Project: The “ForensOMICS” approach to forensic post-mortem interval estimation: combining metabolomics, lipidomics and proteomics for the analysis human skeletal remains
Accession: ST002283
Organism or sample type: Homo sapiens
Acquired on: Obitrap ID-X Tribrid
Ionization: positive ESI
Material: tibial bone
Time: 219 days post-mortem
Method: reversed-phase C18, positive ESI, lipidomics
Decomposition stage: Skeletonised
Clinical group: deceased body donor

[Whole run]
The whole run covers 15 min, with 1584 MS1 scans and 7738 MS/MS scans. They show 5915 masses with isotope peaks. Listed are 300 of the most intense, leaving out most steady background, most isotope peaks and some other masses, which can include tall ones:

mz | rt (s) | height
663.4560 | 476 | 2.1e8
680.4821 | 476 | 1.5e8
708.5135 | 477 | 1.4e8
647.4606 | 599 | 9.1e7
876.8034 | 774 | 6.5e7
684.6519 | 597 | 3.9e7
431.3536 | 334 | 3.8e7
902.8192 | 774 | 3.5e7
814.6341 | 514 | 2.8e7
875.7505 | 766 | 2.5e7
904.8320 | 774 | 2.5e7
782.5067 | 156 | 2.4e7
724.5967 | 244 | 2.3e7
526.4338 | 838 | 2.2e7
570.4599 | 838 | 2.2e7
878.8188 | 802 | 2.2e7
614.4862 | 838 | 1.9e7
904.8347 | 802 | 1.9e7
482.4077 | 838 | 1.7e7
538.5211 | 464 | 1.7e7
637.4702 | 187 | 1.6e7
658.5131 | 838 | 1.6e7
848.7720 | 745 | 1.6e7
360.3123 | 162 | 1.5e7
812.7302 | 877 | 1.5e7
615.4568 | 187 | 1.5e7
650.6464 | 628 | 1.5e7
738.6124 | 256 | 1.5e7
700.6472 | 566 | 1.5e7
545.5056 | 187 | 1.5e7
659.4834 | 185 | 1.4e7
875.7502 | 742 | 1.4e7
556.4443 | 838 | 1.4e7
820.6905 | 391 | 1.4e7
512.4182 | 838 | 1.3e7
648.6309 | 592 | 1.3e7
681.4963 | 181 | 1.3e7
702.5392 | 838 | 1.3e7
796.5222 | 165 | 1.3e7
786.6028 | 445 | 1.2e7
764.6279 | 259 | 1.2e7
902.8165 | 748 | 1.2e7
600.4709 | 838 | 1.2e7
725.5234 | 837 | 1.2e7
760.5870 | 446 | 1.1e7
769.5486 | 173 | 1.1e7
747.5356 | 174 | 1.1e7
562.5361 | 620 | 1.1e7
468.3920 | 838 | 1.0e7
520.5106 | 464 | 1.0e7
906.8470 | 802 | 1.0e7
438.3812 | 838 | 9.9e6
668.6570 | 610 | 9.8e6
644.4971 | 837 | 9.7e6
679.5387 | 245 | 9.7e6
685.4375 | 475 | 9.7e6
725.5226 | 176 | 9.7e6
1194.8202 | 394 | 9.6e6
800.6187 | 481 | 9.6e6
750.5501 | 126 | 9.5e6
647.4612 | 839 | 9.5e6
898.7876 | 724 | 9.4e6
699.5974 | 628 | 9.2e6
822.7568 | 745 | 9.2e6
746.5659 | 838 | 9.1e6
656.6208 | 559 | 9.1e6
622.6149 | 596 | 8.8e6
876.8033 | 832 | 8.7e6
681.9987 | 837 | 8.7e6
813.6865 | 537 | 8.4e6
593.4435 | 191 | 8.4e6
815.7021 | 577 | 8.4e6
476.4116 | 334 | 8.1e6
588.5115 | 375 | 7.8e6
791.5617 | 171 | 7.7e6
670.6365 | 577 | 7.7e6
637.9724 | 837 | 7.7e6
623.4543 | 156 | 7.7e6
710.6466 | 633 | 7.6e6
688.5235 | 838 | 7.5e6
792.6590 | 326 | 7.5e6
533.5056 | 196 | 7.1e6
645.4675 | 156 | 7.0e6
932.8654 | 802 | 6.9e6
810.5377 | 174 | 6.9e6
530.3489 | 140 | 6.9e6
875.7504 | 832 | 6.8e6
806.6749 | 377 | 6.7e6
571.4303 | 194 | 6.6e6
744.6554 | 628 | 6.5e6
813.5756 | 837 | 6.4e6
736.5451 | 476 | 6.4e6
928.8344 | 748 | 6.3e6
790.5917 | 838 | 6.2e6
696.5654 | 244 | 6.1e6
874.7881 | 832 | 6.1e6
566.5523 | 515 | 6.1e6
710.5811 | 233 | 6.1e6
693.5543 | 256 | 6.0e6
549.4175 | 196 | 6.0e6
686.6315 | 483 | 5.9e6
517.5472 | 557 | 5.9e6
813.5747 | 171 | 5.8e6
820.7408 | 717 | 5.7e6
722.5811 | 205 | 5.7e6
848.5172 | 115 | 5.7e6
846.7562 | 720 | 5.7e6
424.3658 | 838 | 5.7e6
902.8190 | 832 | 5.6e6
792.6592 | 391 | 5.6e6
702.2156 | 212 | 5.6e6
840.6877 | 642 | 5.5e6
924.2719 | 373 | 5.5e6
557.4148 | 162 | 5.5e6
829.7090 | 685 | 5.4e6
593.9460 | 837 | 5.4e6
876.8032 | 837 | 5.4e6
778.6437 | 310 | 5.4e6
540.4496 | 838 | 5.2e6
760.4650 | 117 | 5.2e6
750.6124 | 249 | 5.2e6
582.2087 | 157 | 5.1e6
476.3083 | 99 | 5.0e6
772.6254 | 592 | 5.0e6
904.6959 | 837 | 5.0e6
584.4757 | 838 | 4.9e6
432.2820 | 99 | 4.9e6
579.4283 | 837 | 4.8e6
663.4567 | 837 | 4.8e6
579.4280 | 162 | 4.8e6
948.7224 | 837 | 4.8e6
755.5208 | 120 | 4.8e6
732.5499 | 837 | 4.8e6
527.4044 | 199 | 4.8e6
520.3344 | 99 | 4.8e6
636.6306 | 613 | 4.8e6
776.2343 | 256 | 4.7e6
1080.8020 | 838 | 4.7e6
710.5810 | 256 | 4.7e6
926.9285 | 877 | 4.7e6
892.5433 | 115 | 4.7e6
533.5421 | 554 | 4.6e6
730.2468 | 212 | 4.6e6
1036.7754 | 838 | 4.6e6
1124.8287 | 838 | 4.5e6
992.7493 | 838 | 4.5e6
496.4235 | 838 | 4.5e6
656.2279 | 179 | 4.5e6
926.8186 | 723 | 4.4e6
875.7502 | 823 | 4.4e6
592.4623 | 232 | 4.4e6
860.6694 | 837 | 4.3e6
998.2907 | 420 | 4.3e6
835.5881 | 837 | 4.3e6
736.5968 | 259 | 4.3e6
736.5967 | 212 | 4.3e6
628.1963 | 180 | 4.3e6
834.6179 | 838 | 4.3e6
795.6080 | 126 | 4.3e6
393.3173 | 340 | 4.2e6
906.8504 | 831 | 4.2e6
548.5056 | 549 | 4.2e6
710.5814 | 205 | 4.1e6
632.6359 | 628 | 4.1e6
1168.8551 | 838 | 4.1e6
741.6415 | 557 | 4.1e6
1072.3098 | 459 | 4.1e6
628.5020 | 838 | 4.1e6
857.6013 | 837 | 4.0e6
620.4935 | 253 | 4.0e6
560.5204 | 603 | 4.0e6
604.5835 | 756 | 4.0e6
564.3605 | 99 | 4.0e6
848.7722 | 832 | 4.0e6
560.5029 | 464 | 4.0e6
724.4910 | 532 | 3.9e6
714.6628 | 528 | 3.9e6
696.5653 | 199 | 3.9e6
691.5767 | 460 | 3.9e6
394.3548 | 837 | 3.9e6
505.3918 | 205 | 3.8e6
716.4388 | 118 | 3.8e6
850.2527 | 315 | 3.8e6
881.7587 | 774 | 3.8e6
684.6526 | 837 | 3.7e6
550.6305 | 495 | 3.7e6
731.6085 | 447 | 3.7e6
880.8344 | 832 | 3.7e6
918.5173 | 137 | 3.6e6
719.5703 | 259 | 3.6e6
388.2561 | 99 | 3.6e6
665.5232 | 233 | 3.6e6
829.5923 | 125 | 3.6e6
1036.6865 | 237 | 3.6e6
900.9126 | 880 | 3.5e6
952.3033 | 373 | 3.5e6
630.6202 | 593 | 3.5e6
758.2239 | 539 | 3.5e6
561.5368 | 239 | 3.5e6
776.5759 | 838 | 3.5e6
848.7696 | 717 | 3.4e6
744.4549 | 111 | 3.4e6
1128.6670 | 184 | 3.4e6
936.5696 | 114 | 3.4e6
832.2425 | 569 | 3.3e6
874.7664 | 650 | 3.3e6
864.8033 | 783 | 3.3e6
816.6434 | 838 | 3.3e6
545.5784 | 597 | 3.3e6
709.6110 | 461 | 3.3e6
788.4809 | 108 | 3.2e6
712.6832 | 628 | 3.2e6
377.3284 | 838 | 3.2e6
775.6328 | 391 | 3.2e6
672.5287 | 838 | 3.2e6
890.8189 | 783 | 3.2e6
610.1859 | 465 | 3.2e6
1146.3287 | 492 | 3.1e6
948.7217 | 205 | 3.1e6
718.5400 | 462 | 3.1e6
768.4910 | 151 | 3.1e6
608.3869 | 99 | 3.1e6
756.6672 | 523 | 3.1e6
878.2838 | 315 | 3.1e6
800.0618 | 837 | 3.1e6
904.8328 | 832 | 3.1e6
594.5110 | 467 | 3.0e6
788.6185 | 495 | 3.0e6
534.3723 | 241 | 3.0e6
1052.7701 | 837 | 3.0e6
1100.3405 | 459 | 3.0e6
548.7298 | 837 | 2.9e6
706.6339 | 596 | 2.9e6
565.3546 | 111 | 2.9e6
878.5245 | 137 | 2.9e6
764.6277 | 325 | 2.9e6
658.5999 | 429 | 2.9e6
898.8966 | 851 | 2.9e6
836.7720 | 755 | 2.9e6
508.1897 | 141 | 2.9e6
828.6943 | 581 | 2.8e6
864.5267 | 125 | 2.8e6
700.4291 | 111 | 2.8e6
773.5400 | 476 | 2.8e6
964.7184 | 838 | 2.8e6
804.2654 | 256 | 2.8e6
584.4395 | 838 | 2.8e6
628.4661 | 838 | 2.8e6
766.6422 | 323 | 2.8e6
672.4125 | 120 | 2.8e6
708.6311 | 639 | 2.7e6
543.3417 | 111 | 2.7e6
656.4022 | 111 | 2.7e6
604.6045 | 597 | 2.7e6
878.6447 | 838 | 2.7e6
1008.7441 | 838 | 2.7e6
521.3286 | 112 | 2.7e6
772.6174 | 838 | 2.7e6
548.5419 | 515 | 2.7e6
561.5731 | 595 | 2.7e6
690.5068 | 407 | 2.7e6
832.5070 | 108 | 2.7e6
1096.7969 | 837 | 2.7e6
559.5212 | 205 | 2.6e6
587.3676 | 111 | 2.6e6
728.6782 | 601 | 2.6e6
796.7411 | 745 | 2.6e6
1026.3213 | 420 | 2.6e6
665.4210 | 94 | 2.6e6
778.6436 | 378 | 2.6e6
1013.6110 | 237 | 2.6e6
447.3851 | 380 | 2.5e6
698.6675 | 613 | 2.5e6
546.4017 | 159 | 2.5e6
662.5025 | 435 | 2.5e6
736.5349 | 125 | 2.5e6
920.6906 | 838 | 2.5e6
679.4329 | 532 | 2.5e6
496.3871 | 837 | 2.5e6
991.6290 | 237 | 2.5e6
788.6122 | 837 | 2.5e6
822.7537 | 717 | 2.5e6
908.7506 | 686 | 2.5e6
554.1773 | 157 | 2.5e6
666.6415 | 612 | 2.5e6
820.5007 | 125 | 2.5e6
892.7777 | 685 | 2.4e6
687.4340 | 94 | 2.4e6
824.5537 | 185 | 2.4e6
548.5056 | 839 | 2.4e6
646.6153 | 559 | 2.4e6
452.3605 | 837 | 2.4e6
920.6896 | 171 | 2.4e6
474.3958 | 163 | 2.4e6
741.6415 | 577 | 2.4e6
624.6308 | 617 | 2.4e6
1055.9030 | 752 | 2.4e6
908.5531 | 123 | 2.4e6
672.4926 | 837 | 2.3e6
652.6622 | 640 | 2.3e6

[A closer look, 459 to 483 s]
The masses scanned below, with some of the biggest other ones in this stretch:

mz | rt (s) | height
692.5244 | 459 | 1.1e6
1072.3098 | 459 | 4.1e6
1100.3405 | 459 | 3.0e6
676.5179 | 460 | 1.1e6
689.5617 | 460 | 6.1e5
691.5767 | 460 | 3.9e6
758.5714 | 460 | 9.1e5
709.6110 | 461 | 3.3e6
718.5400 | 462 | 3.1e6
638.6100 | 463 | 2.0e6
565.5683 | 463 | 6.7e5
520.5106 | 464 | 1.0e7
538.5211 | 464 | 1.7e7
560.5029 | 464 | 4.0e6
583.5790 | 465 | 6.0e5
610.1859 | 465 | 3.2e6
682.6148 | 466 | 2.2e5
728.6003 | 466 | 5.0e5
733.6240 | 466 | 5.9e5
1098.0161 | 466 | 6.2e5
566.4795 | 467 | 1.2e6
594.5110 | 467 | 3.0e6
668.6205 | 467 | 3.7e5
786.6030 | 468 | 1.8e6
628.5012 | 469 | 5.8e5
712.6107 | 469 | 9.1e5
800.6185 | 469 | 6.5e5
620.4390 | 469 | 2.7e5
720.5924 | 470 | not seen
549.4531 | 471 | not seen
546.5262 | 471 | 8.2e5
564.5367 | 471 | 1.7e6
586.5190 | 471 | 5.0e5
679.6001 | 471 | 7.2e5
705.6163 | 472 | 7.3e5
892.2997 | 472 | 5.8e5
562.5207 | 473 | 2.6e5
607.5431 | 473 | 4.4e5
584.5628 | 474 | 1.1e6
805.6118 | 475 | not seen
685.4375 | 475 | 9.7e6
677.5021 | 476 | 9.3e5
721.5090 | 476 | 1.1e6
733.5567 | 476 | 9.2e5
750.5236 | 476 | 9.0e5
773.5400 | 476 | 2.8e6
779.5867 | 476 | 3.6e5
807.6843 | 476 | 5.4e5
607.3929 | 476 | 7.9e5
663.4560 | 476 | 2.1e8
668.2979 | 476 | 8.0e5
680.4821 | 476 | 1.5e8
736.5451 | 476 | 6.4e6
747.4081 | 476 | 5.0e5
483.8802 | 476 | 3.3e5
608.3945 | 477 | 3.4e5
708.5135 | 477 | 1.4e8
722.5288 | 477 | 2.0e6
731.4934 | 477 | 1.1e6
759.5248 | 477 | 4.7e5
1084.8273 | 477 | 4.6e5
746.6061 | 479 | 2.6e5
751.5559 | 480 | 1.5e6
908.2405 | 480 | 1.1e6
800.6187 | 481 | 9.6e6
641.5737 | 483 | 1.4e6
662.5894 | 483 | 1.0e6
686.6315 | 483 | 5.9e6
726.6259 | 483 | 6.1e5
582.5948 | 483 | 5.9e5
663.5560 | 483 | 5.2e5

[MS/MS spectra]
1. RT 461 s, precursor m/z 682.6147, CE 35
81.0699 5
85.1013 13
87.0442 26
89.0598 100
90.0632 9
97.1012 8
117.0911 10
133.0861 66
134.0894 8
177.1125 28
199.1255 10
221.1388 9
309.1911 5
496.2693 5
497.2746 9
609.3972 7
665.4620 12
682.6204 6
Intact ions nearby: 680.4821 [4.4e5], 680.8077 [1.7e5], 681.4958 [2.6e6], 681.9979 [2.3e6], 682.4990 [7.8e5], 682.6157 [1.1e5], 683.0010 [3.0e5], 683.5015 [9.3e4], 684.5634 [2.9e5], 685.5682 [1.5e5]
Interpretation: Likely the lipid CE 18:2;O (C45H76O3, [M+NH4]+). Confidence 0.70. The spectrum may be mixed.
Peak assignments:
  81.0699 C6H9+
  85.1013 C6H13+
  87.0442 C4H7O2+
  97.1012 C7H13+
  117.0911 C6H13O2+
  682.6204 C45H80NO3+ precursor

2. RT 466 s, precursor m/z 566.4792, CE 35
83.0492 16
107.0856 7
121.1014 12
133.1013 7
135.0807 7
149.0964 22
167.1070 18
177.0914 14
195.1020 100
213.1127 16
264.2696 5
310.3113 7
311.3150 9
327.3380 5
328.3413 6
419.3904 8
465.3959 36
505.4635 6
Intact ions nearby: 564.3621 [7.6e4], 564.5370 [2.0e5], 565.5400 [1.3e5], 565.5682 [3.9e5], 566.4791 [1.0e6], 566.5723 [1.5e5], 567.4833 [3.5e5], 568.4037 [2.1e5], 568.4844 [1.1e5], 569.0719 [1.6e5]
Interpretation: Tentative composition C34H64NO5+. Confidence 0.71.
Peak assignments:
  83.0492 C5H7O+
  107.0856 C8H11+
  121.1014 C9H13+
  135.0807 C9H11O+
  149.0964 C10H13O+
  167.1070 C10H15O2+
  177.0914 C11H13O2+
  195.1020 C11H15O3+
  213.1127 C11H17O4+
  264.2696 C18H34N+
  310.3113 C20H40NO+
  465.3959 C29H53O4+
  505.4635 C33H61O3+

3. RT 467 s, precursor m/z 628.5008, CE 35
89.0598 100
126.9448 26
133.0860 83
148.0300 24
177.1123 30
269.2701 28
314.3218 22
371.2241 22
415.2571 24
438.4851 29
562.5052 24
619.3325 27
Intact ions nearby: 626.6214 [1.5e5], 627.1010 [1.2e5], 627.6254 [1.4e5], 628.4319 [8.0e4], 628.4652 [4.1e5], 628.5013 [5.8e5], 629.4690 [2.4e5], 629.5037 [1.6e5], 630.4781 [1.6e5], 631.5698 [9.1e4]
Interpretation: Tentative composition C32H70NO10+. This scan alone may not settle the call.

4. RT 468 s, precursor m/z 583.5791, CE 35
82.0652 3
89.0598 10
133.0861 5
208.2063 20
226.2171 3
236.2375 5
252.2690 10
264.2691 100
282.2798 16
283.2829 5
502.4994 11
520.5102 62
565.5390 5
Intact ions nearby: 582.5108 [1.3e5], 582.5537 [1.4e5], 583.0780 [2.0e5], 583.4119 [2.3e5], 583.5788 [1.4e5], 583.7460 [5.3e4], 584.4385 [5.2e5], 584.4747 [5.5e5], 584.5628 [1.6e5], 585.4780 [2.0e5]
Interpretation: A weak lead: Cer 36:1;O2, C36H71NO3, [M+NH4]+. Confidence 0.60. The spectrum may be mixed.
Peak assignments:
  208.2063 C14H26N+
  236.2375 C16H30N+
  252.2690 C17H34N+
  264.2691 C18H34N+
  282.2798 C18H36NO+
  502.4994 C34H64NO+
  520.5102 C34H66NO2+

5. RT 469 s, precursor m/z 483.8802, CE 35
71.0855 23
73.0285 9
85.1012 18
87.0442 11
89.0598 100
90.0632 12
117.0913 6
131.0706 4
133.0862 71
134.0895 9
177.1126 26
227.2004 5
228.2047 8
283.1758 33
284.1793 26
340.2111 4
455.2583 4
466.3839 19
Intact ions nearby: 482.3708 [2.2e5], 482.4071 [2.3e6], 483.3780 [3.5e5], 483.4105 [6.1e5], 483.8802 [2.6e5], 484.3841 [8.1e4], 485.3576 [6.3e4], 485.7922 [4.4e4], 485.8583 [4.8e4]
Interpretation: Small ions: 117.0913 C6H13O2+, 89.0598 C4H9O2+, 87.0442 C4H7O2+, 85.1012 C6H13+, 73.0285 C3H5O2+, 71.0855 C5H11+. No confident formula. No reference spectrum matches. The spectrum may be mixed.

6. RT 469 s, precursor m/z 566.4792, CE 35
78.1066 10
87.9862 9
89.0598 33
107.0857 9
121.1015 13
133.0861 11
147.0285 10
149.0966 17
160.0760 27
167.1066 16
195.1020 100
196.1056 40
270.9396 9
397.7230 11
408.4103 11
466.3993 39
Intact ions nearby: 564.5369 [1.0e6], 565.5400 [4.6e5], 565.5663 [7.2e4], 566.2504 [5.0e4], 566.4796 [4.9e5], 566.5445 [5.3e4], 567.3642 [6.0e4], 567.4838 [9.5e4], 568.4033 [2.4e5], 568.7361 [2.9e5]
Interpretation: Tentative composition C34H64NO5+. This scan alone may not settle the call. Confidence 0.70.
Peak assignments:
  107.0857 C8H11+
  121.1015 C9H13+
  147.0285 C5H7O5+
  149.0966 C10H13O+
  160.0760 C10H10NO+
  167.1066 C10H15O2+
  195.1020 C11H15O3+

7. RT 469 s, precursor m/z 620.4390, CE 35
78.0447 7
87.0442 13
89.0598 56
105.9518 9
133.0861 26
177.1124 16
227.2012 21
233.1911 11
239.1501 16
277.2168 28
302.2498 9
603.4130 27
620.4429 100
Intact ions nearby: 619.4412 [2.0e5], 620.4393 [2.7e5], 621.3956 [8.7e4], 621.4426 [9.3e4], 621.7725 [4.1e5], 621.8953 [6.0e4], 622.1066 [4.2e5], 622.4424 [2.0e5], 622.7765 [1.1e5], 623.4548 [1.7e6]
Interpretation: Losses from the precursor: NH3 to 603.4130. Small ions: 89.0598 C4H9O2+, 87.0442 C4H7O2+. No confident formula. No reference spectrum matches. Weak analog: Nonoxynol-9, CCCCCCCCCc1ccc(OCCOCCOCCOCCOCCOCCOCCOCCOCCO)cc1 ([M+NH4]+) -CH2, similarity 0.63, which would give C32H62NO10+.

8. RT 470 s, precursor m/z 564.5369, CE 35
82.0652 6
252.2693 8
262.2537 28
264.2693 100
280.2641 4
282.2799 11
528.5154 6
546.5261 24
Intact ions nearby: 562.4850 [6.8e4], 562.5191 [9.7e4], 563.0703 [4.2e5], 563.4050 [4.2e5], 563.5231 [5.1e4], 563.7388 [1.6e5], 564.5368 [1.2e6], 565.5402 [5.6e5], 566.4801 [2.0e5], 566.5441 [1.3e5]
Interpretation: The fragments point to ceramide: Cer 18:1;O2/18:1, C36H69NO3, [M+H]+.
Peak assignments:
  82.0652 C5H8N+
  252.2693 C17H34N+
  262.2537 C18H32N+
  264.2693 C18H34N+
  282.2799 C18H36NO+
  528.5154 C36H66NO+
  546.5261 C36H68NO2+

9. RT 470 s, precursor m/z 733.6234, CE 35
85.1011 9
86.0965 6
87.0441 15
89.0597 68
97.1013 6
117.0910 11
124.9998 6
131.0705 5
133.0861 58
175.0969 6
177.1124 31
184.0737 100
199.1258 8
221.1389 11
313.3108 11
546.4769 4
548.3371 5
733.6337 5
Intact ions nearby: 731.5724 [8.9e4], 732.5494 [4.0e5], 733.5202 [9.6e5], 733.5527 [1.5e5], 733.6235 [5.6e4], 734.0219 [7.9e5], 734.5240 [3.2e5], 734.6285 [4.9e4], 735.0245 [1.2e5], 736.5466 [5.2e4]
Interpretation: Likely formula C41H85N2O6P ([M+H]+, ion C41H86N2O6P+). Confidence 0.85. Class: Sphingolipids. This scan alone may not settle the call. The spectrum may be mixed.
Peak assignments:
  85.1011 C6H13+
  86.0965 C5H12N+
  87.0441 C4H7O2+
  97.1013 C7H13+
  117.0910 C6H13O2+
  124.9998 C2H6O4P+
  131.0705 C6H11O3+
  184.0737 C5H15NO4P+
  313.3108 C20H41O2+

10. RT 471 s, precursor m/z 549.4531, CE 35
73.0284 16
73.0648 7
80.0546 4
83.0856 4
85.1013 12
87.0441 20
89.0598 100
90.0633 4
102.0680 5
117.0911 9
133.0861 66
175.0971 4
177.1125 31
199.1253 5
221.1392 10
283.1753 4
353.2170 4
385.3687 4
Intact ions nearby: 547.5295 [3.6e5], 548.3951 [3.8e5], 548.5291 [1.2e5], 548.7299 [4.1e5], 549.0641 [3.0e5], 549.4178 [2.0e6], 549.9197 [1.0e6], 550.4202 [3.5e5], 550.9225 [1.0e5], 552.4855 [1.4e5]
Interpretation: Tentative composition C34H61O5+. Another ion of the same compound would help confirm this. Confidence 0.68.
Peak assignments:
  73.0284 C3H5O2+
  73.0648 C4H9O+
  85.1013 C6H13+
  87.0441 C4H7O2+
  117.0911 C6H13O2+
  175.0971 C8H15O4+

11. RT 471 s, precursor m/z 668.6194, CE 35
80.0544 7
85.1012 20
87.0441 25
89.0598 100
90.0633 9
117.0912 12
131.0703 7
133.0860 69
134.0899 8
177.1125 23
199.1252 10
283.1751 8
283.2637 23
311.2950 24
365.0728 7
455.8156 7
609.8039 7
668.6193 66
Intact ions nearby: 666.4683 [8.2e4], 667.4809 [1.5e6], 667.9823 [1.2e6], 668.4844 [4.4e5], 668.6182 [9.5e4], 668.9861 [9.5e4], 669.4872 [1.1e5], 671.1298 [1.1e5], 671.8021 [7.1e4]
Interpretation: Tentative composition C41H82NO5+. The spectrum may be mixed.
Peak assignments:
  85.1012 C6H13+
  87.0441 C4H7O2+
  117.0912 C6H13O2+
  131.0703 C6H11O3+
  283.2637 C18H35O2+
  311.2950 C20H39O2+
  668.6193 C41H82NO5+ precursor

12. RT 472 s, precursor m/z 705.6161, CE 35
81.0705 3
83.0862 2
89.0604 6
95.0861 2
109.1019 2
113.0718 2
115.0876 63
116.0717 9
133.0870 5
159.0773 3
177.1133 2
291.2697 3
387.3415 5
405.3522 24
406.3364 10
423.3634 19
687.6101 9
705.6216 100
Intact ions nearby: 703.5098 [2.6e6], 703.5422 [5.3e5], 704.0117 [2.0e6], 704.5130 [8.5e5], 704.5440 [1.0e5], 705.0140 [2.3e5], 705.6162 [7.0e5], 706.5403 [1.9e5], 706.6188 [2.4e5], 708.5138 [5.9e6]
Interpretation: Small ions: 89.0604 C4H9O2+, 81.0705 C6H9+. No confident formula. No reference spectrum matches.

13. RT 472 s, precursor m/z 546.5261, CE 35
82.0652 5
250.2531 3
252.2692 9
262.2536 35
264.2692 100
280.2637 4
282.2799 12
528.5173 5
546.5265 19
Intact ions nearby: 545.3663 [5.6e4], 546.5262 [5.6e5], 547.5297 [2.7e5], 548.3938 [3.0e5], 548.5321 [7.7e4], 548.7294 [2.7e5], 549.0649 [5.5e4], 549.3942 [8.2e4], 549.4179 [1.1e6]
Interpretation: Appears at about the same time as scan 8, and the two masses fit one molecule, C36H69NO3, as [M+H]+ there and [M+H-H2O]+ here. That would make the ion C36H68NO2+.
Peak assignments:
  82.0652 C5H8N+
  252.2692 C17H34N+
  262.2536 C18H32N+
  264.2692 C18H34N+
  282.2799 C18H36NO+
  546.5265 C36H68NO2+ precursor

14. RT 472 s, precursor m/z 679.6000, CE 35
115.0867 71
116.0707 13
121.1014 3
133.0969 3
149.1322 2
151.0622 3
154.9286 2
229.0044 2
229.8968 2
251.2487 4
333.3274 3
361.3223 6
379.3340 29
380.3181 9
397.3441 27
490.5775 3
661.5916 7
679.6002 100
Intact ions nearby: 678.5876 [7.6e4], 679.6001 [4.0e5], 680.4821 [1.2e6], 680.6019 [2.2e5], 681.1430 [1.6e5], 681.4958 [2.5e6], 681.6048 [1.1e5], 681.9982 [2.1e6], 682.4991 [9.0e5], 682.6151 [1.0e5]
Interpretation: Likely formula C41H78N2O5 ([M+H]+, ion C41H79N2O5+). Confidence 0.95. Class: Carboxylic acids and derivatives.
Possible structures for C41H78N2O5 [M+H]+ (probability):
  CCCCCCCCC=CCCCCCCCC(=O)OC(CCCCCCCCCCCCCCC)CC(=O)NC(CCCN)C(=O)O (in silico), p=10%
  CCCCCCCCC=CCCCCCCCC(=O)OC(CCCCCCCCC)CCCCCCCC(=O)NC(CCCN)C(=O)O, p=10%
  none of these, p=80%
Peak assignments:
  115.0867 C5H11N2O+
  116.0707 C5H10NO2+
  251.2487 C16H31N2+
  333.3274 C22H41N2+
  361.3223 C23H41N2O+
  397.3441 C23H45N2O3+
  679.6002 C41H79N2O5+ precursor

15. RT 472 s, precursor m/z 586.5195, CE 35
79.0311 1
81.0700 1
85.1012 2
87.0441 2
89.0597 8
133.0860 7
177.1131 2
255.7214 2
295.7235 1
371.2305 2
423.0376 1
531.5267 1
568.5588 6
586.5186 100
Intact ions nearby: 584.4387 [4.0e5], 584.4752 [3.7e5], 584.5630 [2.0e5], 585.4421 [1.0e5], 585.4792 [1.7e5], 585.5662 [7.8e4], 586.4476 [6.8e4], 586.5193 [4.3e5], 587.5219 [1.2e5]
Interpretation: Comes out with scan 8, and together they fit one molecule, C36H69NO3, as [M+H]+ there and [M+Na]+ here. [M+Na]+ of Cer 36:2;O2, C36H69NO3. Another ion of the same compound would help confirm this. Confidence 0.93.
Peak assignments:
  81.0700 C6H9+
  85.1012 C6H13+
  87.0441 C4H7O2+
  586.5186 C36H69NNaO3+ precursor

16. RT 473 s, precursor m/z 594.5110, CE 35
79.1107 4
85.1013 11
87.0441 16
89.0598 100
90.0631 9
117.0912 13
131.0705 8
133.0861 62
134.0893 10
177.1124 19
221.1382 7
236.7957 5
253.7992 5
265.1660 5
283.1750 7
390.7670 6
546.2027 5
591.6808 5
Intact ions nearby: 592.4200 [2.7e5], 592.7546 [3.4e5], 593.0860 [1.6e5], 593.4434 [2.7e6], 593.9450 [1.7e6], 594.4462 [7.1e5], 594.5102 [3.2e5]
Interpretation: Small ions: 131.0705 C6H11O3+, 117.0912 C6H13O2+, 89.0598 C4H9O2+, 87.0441 C4H7O2+, 85.1013 C6H13+. No confident formula. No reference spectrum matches. The spectrum may be mixed.

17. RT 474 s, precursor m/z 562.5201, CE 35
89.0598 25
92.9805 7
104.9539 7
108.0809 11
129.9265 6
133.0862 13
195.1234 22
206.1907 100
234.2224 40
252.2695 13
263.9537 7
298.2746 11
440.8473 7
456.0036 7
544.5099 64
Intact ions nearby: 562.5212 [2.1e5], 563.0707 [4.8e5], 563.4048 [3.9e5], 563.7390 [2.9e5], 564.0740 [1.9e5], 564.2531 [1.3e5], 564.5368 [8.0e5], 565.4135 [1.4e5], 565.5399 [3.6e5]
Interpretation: A weak lead: Cer 36:3;O2, C36H67NO3, [M+H]+. Confidence 0.55. The spectrum may be mixed.
Peak assignments:
  108.0809 C7H10N+
  206.1907 C14H24N+
  234.2224 C16H28N+
  252.2695 C17H34N+
  298.2746 C18H36NO2+
  544.5099 C36H66NO2+

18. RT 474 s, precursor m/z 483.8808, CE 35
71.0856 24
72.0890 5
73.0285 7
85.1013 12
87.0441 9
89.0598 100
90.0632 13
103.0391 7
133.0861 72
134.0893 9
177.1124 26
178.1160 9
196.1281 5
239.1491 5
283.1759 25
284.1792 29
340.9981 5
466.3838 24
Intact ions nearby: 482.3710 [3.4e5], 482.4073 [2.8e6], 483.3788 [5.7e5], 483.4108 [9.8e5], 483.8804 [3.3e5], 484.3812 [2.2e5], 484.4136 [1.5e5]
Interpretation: Small ions: 103.0391 C4H7O3+, 89.0598 C4H9O2+, 87.0441 C4H7O2+, 85.1013 C6H13+, 73.0285 C3H5O2+, 71.0856 C5H11+. No confident formula. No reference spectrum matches. The spectrum may be mixed.

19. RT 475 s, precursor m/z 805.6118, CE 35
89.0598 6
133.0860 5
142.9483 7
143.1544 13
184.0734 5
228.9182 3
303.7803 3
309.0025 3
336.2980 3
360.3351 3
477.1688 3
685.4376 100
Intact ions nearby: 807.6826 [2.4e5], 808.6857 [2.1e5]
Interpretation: Small ions: 143.1544 C8H19N2+, 89.0598 C4H9O2+. No confident formula. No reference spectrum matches.

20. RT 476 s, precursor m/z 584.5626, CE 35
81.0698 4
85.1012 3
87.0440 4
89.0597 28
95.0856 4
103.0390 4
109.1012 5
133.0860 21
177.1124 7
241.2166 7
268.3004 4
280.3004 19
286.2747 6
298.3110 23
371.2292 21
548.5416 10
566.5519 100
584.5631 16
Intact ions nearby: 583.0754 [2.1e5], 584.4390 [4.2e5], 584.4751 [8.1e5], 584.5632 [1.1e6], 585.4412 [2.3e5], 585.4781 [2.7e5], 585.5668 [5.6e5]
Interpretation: Likely formula C36H73NO4 ([M+H]+, ion C36H74NO4+). Confidence 0.99. Class: Sphingolipids.
Peak assignments:
  87.0440 C4H7O2+
  95.0856 C7H11+
  103.0390 C4H7O3+
  109.1012 C8H13+
  241.2166 C15H29O2+
  268.3004 C18H38N+
  280.3004 C19H38N+
  286.2747 C17H36NO2+
  298.3110 C19H40NO+
  548.5416 C36H70NO2+
  566.5519 C36H72NO3+
  584.5631 C36H74NO4+ precursor

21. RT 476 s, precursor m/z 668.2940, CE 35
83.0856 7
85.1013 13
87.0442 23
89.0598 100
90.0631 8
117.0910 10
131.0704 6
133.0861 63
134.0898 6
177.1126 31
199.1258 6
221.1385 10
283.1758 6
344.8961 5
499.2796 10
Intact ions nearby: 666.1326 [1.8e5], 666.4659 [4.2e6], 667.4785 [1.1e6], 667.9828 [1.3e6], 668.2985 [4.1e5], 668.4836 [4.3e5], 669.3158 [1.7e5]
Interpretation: Small ions: 131.0704 C6H11O3+, 117.0910 C6H13O2+, 89.0598 C4H9O2+, 87.0442 C4H7O2+, 85.1013 C6H13+, 83.0856 C6H11+. Formula candidates: C32H46NO14+ 0.47. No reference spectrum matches. The spectrum may be mixed.

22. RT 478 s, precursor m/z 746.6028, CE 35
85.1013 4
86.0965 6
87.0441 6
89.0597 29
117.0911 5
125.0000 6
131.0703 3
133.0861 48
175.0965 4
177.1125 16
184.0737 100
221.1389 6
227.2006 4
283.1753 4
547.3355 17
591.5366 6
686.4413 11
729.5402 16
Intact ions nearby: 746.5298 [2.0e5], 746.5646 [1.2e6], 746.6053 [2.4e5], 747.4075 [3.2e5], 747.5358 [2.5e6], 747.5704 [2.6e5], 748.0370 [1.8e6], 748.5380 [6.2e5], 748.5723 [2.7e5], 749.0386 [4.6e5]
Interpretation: Small ions: 89.0597 C4H9O2+, 87.0441 C4H7O2+, 86.0965 C5H12N+. No confident formula. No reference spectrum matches. The spectrum may be mixed.

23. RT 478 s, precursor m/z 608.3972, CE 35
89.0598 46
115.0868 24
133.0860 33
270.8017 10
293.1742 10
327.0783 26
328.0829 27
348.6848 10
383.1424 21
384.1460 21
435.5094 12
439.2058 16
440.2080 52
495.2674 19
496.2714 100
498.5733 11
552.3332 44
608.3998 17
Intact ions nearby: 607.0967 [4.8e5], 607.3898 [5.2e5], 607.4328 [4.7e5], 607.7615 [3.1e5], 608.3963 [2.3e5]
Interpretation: Losses from the precursor: C4H8 to 552.3332. Small ions: 115.0868 C5H11N2O+, 89.0598 C4H9O2+. No confident formula. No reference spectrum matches. The spectrum may be mixed.

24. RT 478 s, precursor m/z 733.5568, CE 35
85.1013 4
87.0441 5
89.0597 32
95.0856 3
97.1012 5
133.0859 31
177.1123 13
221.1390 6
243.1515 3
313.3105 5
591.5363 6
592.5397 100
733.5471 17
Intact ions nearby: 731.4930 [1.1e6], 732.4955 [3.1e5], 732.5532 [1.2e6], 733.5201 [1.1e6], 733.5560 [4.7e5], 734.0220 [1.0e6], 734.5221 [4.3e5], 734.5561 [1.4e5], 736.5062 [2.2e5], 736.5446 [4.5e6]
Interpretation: Small ions: 97.1012 C7H13+, 89.0597 C4H9O2+, 87.0441 C4H7O2+. No confident formula. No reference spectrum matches. The spectrum may be mixed.

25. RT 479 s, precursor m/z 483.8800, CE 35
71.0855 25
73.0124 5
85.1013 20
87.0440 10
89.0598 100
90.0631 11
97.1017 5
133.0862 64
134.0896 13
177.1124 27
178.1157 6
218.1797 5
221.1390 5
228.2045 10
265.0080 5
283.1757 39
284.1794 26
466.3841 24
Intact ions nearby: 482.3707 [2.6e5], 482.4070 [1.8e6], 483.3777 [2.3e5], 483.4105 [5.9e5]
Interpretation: Small ions: 97.1017 C7H13+, 89.0598 C4H9O2+, 87.0440 C4H7O2+, 85.1013 C6H13+, 71.0855 C5H11+. No confident formula. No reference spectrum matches.

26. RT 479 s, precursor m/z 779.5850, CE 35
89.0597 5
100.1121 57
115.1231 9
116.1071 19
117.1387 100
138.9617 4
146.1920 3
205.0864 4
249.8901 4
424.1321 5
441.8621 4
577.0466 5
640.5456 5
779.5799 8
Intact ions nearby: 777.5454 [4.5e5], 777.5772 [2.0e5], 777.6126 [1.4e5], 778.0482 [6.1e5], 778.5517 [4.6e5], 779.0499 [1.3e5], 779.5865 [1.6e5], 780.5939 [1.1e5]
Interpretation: Small ions: 117.1387 C6H17N2+, 116.1071 C6H14NO+, 115.1231 C6H15N2+, 100.1121 C6H14N+. No confident formula. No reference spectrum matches.

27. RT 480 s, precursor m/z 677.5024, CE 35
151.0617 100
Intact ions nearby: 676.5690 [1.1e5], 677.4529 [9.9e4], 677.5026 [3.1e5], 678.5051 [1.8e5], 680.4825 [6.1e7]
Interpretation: Small ions: 151.0617 C6H7N4O+. Formula candidates: C41H65N4O4+ 0.11. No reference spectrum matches.

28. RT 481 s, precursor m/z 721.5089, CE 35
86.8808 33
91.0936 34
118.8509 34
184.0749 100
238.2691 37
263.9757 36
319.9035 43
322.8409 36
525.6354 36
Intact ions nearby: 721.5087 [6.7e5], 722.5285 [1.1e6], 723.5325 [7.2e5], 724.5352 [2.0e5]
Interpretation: Tentative composition C44H70N2O4P+. Another ion of the same compound would help confirm this.

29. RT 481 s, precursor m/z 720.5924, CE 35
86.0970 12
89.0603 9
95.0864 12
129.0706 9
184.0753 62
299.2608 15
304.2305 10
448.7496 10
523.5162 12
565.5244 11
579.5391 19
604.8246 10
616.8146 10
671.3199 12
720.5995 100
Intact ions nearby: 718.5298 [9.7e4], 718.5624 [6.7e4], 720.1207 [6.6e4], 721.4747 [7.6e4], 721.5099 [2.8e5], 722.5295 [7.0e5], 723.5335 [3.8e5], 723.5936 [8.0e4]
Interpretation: Small ions: 89.0603 C4H9O2+, 86.0970 C5H12N+. No confident formula. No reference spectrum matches.

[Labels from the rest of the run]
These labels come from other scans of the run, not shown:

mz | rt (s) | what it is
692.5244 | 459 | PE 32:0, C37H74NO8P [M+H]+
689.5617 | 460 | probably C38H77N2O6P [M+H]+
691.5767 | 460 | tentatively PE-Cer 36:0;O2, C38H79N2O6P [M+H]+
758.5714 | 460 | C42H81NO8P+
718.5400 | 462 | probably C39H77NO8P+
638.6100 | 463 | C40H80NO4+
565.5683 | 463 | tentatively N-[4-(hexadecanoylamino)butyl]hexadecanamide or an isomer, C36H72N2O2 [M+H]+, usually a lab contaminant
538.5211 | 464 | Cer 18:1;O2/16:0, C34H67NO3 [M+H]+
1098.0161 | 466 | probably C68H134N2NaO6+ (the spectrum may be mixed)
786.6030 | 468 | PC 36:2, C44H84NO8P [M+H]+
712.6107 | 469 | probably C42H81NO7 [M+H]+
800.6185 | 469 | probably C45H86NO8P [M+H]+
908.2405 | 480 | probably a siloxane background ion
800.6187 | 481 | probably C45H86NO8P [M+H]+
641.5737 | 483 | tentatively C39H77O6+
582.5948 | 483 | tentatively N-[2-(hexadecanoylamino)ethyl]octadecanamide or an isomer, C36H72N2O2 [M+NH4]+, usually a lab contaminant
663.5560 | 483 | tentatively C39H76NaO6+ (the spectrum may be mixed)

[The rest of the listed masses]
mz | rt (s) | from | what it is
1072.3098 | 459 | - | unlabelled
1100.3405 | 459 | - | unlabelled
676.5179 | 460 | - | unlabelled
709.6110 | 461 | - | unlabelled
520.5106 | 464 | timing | probably [M+H-H2O]+ of the molecule that gives 538.5211 (Cer 18:1;O2/16:0)
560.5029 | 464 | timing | probably [M+Na]+ of the molecule that gives 538.5211 (Cer 18:1;O2/16:0)
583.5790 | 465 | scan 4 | tentatively Cer 36:1;O2, C36H71NO3 [M+NH4]+ (the spectrum may be mixed)
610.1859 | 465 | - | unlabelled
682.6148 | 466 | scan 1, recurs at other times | likely CE 18:2;O, C45H76O3 [M+NH4]+ (the spectrum may be mixed) (perhaps background, or a peak's tail)
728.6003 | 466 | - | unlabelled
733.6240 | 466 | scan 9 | probably C41H85N2O6P [M+H]+ (the spectrum may be mixed)
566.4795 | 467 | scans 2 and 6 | tentatively C34H64NO5+
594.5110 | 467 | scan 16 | unlabelled
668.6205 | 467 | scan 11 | tentatively C41H82NO5+ (the spectrum may be mixed)
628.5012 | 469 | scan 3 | tentatively C32H70NO10+
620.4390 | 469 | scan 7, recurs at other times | unlabelled (perhaps background, or a peak's tail)
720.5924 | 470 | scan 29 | unlabelled
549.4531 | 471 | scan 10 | tentatively C34H61O5+ (not in the survey scan, so doubtful)
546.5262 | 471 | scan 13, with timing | probably [M+H-H2O]+ of the molecule that gives 564.5367 (Cer 18:1;O2/18:1)
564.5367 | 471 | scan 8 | Cer 18:1;O2/18:1, C36H69NO3 [M+H]+
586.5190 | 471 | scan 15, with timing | probably [M+Na]+ of the molecule that gives 564.5367 (Cer 18:1;O2/18:1)
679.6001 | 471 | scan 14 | probably C41H78N2O5 [M+H]+
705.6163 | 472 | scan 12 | unlabelled
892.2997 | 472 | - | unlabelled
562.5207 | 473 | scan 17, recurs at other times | tentatively Cer 36:3;O2, C36H67NO3 [M+H]+ (the spectrum may be mixed) (perhaps background, or a peak's tail)
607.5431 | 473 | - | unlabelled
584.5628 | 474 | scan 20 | probably C36H73NO4 [M+H]+
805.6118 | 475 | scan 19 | unlabelled
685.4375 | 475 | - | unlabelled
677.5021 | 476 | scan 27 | unlabelled
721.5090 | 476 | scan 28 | tentatively C44H70N2O4P+
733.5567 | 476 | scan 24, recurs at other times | unlabelled (perhaps background, or a peak's tail)
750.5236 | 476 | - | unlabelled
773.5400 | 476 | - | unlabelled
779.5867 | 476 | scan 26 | unlabelled
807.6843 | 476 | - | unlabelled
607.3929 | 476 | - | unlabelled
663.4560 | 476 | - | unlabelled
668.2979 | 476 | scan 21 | unlabelled
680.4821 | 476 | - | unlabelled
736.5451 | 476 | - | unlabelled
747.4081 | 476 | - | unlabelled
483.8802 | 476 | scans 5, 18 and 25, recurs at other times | unlabelled (perhaps background, or a peak's tail)
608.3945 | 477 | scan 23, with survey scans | probably an isotope peak of 607.3929
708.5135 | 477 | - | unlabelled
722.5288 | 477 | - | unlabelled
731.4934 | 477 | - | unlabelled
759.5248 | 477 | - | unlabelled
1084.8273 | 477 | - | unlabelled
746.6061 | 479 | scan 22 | unlabelled
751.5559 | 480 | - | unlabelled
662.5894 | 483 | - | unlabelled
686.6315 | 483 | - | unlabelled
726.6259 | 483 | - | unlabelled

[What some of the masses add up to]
- At 464 s, 3 masses probably come from one molecule, Cer 18:1;O2/16:0 (C34H67NO3): 538.5211 [M+H]+, 560.5029 [M+Na]+ and 520.5106 [M+H-H2O]+.
- At 471 s, 3 masses probably come from one molecule, Cer 18:1;O2/18:1 (C36H69NO3): 564.5367 [M+H]+, 586.5190 [M+Na]+ and 546.5262 [M+H-H2O]+.